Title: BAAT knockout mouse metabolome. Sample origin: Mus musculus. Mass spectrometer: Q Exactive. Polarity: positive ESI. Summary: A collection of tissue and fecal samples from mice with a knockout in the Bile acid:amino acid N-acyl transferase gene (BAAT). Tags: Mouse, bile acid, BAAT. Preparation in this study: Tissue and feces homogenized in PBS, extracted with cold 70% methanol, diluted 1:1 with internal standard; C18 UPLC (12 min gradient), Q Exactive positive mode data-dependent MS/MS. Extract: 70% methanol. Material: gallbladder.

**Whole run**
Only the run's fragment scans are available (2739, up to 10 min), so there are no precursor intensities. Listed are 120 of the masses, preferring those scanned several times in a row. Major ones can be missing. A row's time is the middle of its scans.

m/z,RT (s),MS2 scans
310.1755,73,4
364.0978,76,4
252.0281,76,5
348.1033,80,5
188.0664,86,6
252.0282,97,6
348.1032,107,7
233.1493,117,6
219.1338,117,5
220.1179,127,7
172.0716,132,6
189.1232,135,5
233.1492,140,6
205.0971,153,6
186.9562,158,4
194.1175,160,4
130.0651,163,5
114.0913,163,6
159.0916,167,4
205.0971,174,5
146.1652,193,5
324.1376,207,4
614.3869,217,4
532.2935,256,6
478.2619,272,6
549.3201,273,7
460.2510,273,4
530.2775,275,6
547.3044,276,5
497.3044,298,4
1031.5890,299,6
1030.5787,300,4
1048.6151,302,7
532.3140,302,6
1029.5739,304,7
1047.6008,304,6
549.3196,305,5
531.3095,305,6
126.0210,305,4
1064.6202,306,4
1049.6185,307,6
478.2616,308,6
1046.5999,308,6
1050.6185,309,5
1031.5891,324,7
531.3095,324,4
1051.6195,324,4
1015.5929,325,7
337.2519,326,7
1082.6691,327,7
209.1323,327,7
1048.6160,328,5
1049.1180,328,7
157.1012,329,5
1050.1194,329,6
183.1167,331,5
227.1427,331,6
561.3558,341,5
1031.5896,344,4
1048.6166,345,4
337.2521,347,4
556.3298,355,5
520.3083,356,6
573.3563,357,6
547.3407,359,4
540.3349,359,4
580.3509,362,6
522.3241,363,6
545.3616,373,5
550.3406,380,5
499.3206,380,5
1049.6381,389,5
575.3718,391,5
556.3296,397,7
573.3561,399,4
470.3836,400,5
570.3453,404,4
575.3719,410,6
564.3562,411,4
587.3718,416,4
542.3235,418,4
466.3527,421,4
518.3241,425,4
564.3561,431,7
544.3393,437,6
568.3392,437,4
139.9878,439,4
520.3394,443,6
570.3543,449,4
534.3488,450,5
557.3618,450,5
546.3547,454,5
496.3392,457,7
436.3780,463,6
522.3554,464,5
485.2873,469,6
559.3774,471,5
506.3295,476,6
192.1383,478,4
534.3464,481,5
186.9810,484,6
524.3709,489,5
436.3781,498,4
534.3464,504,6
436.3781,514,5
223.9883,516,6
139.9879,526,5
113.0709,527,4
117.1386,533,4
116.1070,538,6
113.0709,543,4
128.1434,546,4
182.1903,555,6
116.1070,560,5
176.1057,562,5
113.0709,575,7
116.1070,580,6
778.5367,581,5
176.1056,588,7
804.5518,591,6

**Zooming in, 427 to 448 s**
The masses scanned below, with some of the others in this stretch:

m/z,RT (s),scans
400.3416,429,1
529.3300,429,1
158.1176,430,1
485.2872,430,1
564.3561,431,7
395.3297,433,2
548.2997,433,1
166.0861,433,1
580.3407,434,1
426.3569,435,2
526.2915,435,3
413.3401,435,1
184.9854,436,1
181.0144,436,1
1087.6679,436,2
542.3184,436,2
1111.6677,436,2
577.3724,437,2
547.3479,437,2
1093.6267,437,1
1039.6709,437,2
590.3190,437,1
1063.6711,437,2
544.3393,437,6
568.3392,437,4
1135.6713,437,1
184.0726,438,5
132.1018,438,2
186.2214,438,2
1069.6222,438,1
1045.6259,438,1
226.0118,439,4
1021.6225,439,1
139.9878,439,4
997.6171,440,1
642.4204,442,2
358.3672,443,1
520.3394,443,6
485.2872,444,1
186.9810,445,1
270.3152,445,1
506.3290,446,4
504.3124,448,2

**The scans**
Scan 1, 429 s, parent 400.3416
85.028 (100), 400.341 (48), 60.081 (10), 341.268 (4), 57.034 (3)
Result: The ion is C23H46NO4+. Likely class: Fatty Acyls.
Assigned peaks:
- 400.341 = C23H46NO4+ (precursor)
- 85.028 = C4H5O2+
- 60.081 = C3H10N+

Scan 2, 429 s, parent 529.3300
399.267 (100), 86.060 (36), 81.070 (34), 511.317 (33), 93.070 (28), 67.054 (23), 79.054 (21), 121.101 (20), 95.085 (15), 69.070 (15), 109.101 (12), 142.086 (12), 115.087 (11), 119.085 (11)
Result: Ranked ion formulas (unconfirmed): C27H49N2O6S+, score 0.87. If right, neutral C27H48N2O6S, [M+H]+. Under C27H49N2O6S+: fragments: 399.267 C21H39N2O3S+, 142.086 C7H12NO2+, 121.101 C9H13+, 119.085 C9H11+, 115.087 C5H11N2O+, 109.101 C8H13+, 95.085 C7H11+, 93.070 C7H9+, 86.060 C4H8NO+, 81.070 C6H9+, 79.054 C6H7+, 69.070 C5H9+, 67.054 C5H7+.

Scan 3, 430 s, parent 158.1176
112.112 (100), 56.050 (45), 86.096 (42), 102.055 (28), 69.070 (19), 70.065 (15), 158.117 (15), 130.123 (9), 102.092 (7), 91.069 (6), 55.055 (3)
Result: Likely formula C8H15NO2 ([M+H]+, ion C8H16NO2+).
Assigned peaks:
- 158.117 = C8H16NO2+ (precursor)
- 130.123 = C7H16NO+ (CO lost)
- 112.112 = C7H14N+ (CH2O2 lost)
- 102.092 = C5H12NO+ (C3H4O lost)
- 102.055 = C4H8NO2+ (C4H8 lost)
- 86.096 = C5H12N+ (C3H4O2 lost)
- 70.065 = C4H8N+ (C4H8O2 lost)
- 69.070 = C5H9+ (C3H7NO2 lost)
- 56.050 = C3H6N+ (C5H10O2 lost)
Structure candidates for C8H15NO2 [M+H]+, most likely first:
- 2-(ethenylamino)-4-methylpentanoic acid, C=CNC(CC(C)C)C(=O)O, p=0.13
- 2-methyl-4-(2-methylpropyl)-1,3-oxazolidin-5-one, CC(C)CC1NC(C)OC1=O, p=0.04
- other, p=0.83

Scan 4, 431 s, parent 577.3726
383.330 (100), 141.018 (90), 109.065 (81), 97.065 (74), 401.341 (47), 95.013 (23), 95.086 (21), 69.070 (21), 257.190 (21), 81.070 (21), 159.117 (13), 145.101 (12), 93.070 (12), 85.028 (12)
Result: Likely formula C33H52O8 ([M+H]+, ion C33H53O8+). Likely class: Steroids and steroid derivatives.
Assigned peaks:
- 401.341 = C27H45O2+ (C6H8O6 lost)
- 383.330 = C27H43O+ (C6H10O7 lost)
- 257.190 = C18H25O+
- 159.117 = C12H15+
- 145.101 = C11H13+
- 141.018 = C6H5O4+
- 109.065 = C7H9O+
- 97.065 = C6H9O+
- 95.086 = C7H11+
- 95.013 = C5H3O2+
- 93.070 = C7H9+
- 85.028 = C4H5O2+
- 81.070 = C6H9+
- 69.070 = C5H9+

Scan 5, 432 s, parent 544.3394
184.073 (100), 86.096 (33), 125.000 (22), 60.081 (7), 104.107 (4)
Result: Fragments are those of a lysophosphatidylcholine. Mass fits LPC 20:4, C28H50NO7P, as [M+H]+. Double-bond position and branching are not determined.
Assigned peaks:
- 184.073 = C5H15NO4P+
- 125.000 = C2H6O4P+
- 86.096 = C5H12N+
- 60.081 = C3H10N+

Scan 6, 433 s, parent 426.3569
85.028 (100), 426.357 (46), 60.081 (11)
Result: The ion is C25H48NO4+. Likely class: Fatty Acyls.
Assigned peaks:
- 426.357 = C25H48NO4+ (precursor)
- 85.028 = C4H5O2+
- 60.081 = C3H10N+

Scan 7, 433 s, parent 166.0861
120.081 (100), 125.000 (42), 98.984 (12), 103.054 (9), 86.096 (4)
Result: Likely formula C9H11NO2 ([M+H]+, ion C9H12NO2+).
Assigned peaks:
- 120.081 = C8H10N+ (CH2O2 lost)
- 103.054 = C8H7+ (CH5NO2 lost)

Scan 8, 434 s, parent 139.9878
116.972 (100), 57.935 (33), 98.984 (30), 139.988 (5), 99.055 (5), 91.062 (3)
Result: Likely inorganic or metal-containing ion.

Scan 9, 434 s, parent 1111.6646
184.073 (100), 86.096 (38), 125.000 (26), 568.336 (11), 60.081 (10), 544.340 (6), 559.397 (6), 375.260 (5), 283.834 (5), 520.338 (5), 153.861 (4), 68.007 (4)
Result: Fragments with one fitting formula: 86.096 C5H12N+, 60.081 C3H10N+.

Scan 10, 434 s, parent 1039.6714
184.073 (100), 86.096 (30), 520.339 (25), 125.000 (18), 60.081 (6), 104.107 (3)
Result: Best ion formula, uncertain: C52H101N2O14P2+. Likely class: Glycerophospholipids.
Assigned peaks:
- 184.073 = C5H15NO4P+
- 125.000 = C2H6O4P+
- 86.096 = C5H12N+
- 60.081 = C3H10N+

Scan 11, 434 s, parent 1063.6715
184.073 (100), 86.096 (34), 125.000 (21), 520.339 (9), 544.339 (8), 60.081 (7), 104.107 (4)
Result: Tentatively the lipid LPC 19:3 (C27H50NO7P, [2M+H]+). Another ion of the same compound would help confirm this.
Assigned peaks:
- 184.073 = C5H15NO4P+
- 125.000 = C2H6O4P+
- 86.096 = C5H12N+
- 60.081 = C3H10N+

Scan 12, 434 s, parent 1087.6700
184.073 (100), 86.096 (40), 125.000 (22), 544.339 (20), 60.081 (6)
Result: Comes out with scan 5, and the two masses fit one molecule, C28H50NO7P, as [M+H]+ there and [2M+H]+ here. The ion is then C56H101N2O14P2+.
Assigned peaks:
- 184.073 = C5H15NO4P+
- 125.000 = C2H6O4P+
- 86.096 = C5H12N+
- 60.081 = C3H10N+

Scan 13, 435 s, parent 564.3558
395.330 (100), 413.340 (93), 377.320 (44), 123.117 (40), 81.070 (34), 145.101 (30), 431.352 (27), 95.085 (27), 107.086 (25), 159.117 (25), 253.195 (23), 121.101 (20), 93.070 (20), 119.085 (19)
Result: Likely formula C28H50O8S ([M+NH4]+, ion C28H54NO8S+). Likely class: Steroids and steroid derivatives.
Assigned peaks:
- 253.195 = C19H25+
- 159.117 = C12H15+
- 145.101 = C11H13+
- 123.117 = C9H15+
- 121.101 = C9H13+
- 119.085 = C9H11+
- 107.086 = C8H11+
- 95.085 = C7H11+
- 93.070 = C7H9+
- 81.070 = C6H9+
Structure candidates for C28H50O8S [M+NH4]+, most likely first:
- CC(CCC(C)(O)C(C)(C)OS(=O)(=O)O)C1CCC2C3C(O)CC4CC(O)CCC4(C)C3CC(O)C12C (in silico), p=0.13
- other, p=0.87

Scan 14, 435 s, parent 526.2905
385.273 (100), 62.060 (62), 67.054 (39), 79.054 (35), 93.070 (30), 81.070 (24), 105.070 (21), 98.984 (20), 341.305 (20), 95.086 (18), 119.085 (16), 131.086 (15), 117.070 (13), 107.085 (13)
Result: lysophosphatidylethanolamine; LPE 22:6; C27H44NO7P; [M+H]+.
Assigned peaks:
- 385.273 = C25H37O3+ (C2H8NO4P lost)
- 341.305 = C21H41O3+ (C6H4NO4P lost)
- 131.086 = C10H11+
- 119.085 = C9H11+
- 117.070 = C9H9+
- 107.085 = C8H11+
- 105.070 = C8H9+
- 98.984 = H4O4P+
- 95.086 = C7H11+
- 93.070 = C7H9+
- 81.070 = C6H9+
- 79.054 = C6H7+
- 67.054 = C5H7+
- 62.060 = C2H8NO+

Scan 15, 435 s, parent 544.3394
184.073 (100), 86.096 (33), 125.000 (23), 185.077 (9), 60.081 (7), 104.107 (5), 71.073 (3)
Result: lysophosphatidylcholine; LPC 20:4; C28H50NO7P; [M+H]+. The chain is known only by its carbons and double bonds.
Assigned peaks:
- 184.073 = C5H15NO4P+
- 125.000 = C2H6O4P+
- 104.107 = C5H14NO+
- 86.096 = C5H12N+
- 60.081 = C3H10N+

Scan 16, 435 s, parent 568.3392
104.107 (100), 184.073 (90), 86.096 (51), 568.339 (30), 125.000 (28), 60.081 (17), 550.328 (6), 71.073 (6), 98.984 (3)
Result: Fragments are those of a lysophosphatidylcholine. Mass fits LPC 22:6, C30H50NO7P, as [M+H]+. Double-bond position and branching are not determined.
Assigned peaks:
- 568.339 = C30H51NO7P+ (precursor)
- 550.328 = C30H49NO6P+ (H2O lost)
- 184.073 = C5H15NO4P+
- 125.000 = C2H6O4P+
- 104.107 = C5H14NO+
- 86.096 = C5H12N+
- 60.081 = C3H10N+

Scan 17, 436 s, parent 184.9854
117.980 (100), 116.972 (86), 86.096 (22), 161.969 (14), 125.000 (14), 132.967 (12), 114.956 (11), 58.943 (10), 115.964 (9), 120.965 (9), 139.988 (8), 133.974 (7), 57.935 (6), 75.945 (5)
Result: Likely inorganic or metal-containing ion.

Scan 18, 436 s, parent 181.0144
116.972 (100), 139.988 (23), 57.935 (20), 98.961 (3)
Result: Likely inorganic or metal-containing ion.

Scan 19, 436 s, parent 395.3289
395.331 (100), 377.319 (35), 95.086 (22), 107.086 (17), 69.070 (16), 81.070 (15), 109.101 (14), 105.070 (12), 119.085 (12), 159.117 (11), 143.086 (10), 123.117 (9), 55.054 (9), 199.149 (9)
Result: The ion is C28H43O+. Likely class: Steroids and steroid derivatives.
Assigned peaks:
- 395.331 = C28H43O+ (precursor)
- 377.319 = C28H41+ (H2O lost)
- 199.149 = C15H19+ (C13H24O lost)
- 159.117 = C12H15+
- 143.086 = C11H11+
- 123.117 = C9H15+
- 119.085 = C9H11+
- 109.101 = C8H13+
- 107.086 = C8H11+
- 105.070 = C8H9+
- 95.086 = C7H11+
- 81.070 = C6H9+
- 69.070 = C5H9+
- 55.054 = C4H7+

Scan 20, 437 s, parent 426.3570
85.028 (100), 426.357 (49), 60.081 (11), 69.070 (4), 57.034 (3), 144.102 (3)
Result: The ion is C25H48NO4+. Likely class: Fatty Acyls.
Assigned peaks:
- 426.357 = C25H48NO4+ (precursor)
- 85.028 = C4H5O2+
- 60.081 = C3H10N+

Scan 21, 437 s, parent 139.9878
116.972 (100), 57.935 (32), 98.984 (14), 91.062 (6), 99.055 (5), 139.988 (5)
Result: Likely inorganic or metal-containing ion.

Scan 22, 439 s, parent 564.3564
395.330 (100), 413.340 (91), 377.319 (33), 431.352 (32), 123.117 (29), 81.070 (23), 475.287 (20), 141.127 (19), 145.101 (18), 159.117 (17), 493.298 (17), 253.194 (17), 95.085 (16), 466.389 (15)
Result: Likely formula C28H50O8S ([M+NH4]+, ion C28H54NO8S+). Likely class: Steroids and steroid derivatives.
Assigned peaks:
- 493.298 = C28H45O5S+
- 475.287 = C28H43O4S+
- 466.389 = C28H52NO4+ (H2O4S lost)
- 253.194 = C19H25+
- 159.117 = C12H15+
- 145.101 = C11H13+
- 141.127 = C9H17O+
- 123.117 = C9H15+
- 95.085 = C7H11+
- 81.070 = C6H9+
Structure candidates for C28H50O8S [M+NH4]+, most likely first:
- CC(CCC(C)(O)C(C)(C)OS(=O)(=O)O)C1CCC2C3C(O)CC4CC(O)CCC4(C)C3CC(O)C12C (in silico), p=0.13
- other, p=0.87

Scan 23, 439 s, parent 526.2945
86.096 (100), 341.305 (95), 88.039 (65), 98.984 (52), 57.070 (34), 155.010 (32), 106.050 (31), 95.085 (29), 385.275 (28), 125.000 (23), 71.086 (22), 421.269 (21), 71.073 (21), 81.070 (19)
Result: Best ion formula, uncertain: C27H45NO7P+.
Assigned peaks:
- 421.269 = C21H42O6P+ (C6H3NO lost)
- 341.305 = C21H41O3+ (C6H4NO4P lost)
- 155.010 = C3H8O5P+
- 125.000 = C2H6O4P+
- 106.050 = C3H8NO3+
- 98.984 = H4O4P+
- 95.085 = C7H11+
- 88.039 = C3H6NO2+
- 86.096 = C5H12N+
- 81.070 = C6H9+
- 71.086 = C5H11+
- 57.070 = C4H9+

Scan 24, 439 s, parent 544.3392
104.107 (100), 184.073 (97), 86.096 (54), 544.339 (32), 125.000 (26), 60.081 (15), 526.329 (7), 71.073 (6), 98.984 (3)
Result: Fragments are those of a lysophosphatidylcholine. Mass fits LPC 20:4, C28H50NO7P, as [M+H]+.
Assigned peaks:
- 544.339 = C28H51NO7P+ (precursor)
- 526.329 = C28H49NO6P+ (H2O lost)
- 184.073 = C5H15NO4P+
- 125.000 = C2H6O4P+
- 104.107 = C5H14NO+
- 86.096 = C5H12N+
- 60.081 = C3H10N+

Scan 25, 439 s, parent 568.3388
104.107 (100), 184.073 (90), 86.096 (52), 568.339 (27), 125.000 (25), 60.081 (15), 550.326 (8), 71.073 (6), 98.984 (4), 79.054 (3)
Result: LPC 22:6, C30H50NO7P, [M+H]+; lysophosphatidylcholine by its class-specific fragments.
Assigned peaks:
- 568.339 = C30H51NO7P+ (precursor)
- 184.073 = C5H15NO4P+
- 125.000 = C2H6O4P+
- 104.107 = C5H14NO+
- 86.096 = C5H12N+
- 60.081 = C3H10N+

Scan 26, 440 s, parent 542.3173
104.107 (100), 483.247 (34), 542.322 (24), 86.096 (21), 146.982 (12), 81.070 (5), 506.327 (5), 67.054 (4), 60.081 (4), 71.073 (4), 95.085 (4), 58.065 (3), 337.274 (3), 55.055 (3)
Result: Fragments with one fitting formula: 104.107 C5H14NO+, 86.096 C5H12N+, 81.070 C6H9+. Commonly read as 104.107 (choline), though other structures fit.

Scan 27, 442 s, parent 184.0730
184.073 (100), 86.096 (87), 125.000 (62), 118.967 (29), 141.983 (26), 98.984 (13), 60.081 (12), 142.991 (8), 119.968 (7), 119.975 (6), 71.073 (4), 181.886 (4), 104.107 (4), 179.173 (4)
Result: C5H15NO4P, seen as [M]+; assigned to Phosphocholine, C[N+](C)(C)CCOP(=O)([O-])O.
Assigned peaks:
- 184.073 = C5H15NO4P+ (precursor)
- 125.000 = C2H6O4P+ (C3H9N lost)
- 104.107 = C5H14NO+ choline
- 98.984 = H4O4P+ (C5H11N lost)
- 86.096 = C5H12N+ (H3PO4 lost)
- 60.081 = C3H10N+ protonated trimethylamine
Structure candidates for C5H14NO4P [M]+, most likely first:
- Phosphocholine, C[N+](C)(C)CCOP(=O)([O-])O, p=0.93
- other, p=0.07

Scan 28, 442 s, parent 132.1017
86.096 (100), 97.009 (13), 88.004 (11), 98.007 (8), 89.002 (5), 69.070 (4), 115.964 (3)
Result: The ion is C6H14NO2+. Likely class: Carboxylic acids and derivatives. Possibly formed in the source.
Assigned peaks:
- 86.096 = C5H12N+ (CH2O2 lost)

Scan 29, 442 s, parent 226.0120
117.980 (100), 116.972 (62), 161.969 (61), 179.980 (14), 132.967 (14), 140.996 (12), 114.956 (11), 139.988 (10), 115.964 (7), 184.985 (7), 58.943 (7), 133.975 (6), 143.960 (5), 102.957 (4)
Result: Likely inorganic or metal-containing ion.

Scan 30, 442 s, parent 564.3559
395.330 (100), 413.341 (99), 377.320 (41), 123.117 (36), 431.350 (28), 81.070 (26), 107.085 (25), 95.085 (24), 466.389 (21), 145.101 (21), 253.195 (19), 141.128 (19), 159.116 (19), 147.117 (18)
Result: The ion is C28H54NO8S+. Likely class: Steroids and steroid derivatives.
Assigned peaks:
- 466.389 = C28H52NO4+ (H2O4S lost)
- 253.195 = C19H25+
- 159.116 = C12H15+
- 147.117 = C11H15+
- 145.101 = C11H13+
- 141.128 = C9H17O+
- 123.117 = C9H15+
- 107.085 = C8H11+
- 95.085 = C7H11+
- 81.070 = C6H9+

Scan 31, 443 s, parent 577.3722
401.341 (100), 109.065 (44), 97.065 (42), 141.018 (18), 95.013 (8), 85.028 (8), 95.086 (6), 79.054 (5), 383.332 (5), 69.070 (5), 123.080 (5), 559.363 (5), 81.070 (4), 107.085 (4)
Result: Likely formula C33H52O8 ([M+H]+, ion C33H53O8+). Likely class: Steroids and steroid derivatives.
Assigned peaks:
- 559.363 = C33H51O7+ (H2O lost)
- 401.341 = C27H45O2+ (C6H8O6 lost)
- 383.332 = C27H43O+ (C6H10O7 lost)
- 141.018 = C6H5O4+
- 123.080 = C8H11O+
- 109.065 = C7H9O+
- 97.065 = C6H9O+
- 95.086 = C7H11+
- 95.013 = C5H3O2+
- 85.028 = C4H5O2+
- 81.070 = C6H9+
- 79.054 = C6H7+
- 69.070 = C5H9+
Structure candidates for C33H52O8 [M+H]+, most likely first:
- CC(CCCC(C)C1CCC2C3CCC4=CC(=O)CCC4(C)C3CCC12C)COC1OC(C(=O)O)C(O)C(O)C1O (in silico), p=0.17
- other, p=0.83

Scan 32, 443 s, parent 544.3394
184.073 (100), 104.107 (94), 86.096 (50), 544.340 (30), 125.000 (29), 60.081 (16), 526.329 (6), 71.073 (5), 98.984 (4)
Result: [M+H]+ of LPC 20:4, C28H50NO7P (rule-based lipid annotation).
Assigned peaks:
- 544.340 = C28H51NO7P+ (precursor)
- 526.329 = C28H49NO6P+ (H2O lost)
- 184.073 = C5H15NO4P+
- 125.000 = C2H6O4P+
- 104.107 = C5H14NO+
- 86.096 = C5H12N+
- 60.081 = C3H10N+

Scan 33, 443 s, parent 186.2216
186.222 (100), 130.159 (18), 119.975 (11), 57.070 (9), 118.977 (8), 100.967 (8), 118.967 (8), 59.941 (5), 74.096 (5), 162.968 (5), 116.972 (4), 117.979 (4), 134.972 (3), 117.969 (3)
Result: The ion is C12H28N+.

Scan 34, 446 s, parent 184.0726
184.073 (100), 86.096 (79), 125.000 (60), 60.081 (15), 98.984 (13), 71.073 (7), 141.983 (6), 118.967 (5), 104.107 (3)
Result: The ion is C5H15NO4P+.
Assigned peaks:
- 184.073 = C5H15NO4P+ (precursor)
- 125.000 = C2H6O4P+ (C3H9N lost)
- 104.107 = C5H14NO+ (HPO3 lost)
- 98.984 = H4O4P+ (C5H11N lost)
- 86.096 = C5H12N+ (H3PO4 lost)
- 60.081 = C3H10N+ (C2H5O4P lost)

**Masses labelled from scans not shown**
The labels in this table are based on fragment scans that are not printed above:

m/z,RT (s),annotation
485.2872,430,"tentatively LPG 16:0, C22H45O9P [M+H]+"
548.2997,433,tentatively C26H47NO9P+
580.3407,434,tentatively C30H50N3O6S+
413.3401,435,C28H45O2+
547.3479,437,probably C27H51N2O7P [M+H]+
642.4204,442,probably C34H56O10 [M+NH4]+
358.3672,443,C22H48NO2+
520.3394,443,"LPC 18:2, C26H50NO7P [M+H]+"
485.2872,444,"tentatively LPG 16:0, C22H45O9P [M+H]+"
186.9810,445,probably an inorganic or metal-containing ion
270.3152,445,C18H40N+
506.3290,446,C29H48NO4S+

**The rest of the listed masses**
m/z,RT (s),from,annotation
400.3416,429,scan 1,C23H46NO4+
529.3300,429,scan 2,no label
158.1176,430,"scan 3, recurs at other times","probably C8H15NO2 [M+H]+ (perhaps background, or a peak's tail)"
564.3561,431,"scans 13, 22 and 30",probably C28H50O8S [M+NH4]+
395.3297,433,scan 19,C28H43O+
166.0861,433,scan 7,probably C9H11NO2 [M+H]+
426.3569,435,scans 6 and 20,C25H48NO4+
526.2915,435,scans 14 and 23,"LPE 22:6, C27H44NO7P [M+H]+"
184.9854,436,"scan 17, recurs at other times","probably an inorganic or metal-containing ion (perhaps background, or a peak's tail)"
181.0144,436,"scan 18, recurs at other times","probably an inorganic or metal-containing ion (perhaps background, or a peak's tail)"
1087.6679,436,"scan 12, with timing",probably [2M+H]+ of the molecule that gives 544.3393 (LPC 20:4)
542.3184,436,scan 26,no label
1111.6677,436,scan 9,no label
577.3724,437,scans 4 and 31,probably C33H52O8 [M+H]+
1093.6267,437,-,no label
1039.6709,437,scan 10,tentatively C52H101N2O14P2+
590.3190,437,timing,probably [M+Na]+ of the molecule that gives 568.3392 (LPC 22:6)
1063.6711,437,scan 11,"tentatively LPC 19:3, C27H50NO7P [2M+H]+"
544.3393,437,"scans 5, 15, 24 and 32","LPC 20:4, C28H50NO7P [M+H]+"
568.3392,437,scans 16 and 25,"LPC 22:6, C30H50NO7P [M+H]+"
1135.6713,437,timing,probably [2M+H]+ of the molecule that gives 568.3392 (LPC 22:6)
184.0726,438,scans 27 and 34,"Phosphocholine, C5H15NO4P [M]+"
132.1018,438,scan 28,C6H14NO2+
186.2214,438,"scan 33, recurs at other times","probably C12H28N+ (perhaps background, or a peak's tail)"
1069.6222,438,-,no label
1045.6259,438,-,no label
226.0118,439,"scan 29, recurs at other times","probably an inorganic or metal-containing ion (perhaps background, or a peak's tail)"
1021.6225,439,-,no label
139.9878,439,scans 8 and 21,probably an inorganic or metal-containing ion
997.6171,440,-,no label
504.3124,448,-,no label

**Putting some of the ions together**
- At 437 s, 2 masses probably come from one molecule, LPC 20:4 (C28H50NO7P): 544.3393 [M+H]+ and 1087.6679 [2M+H]+.
- At 437 s, 3 masses probably come from one molecule, LPC 22:6 (C30H50NO7P): 568.3392 [M+H]+, 590.3190 [M+Na]+ and 1135.6713 [2M+H]+.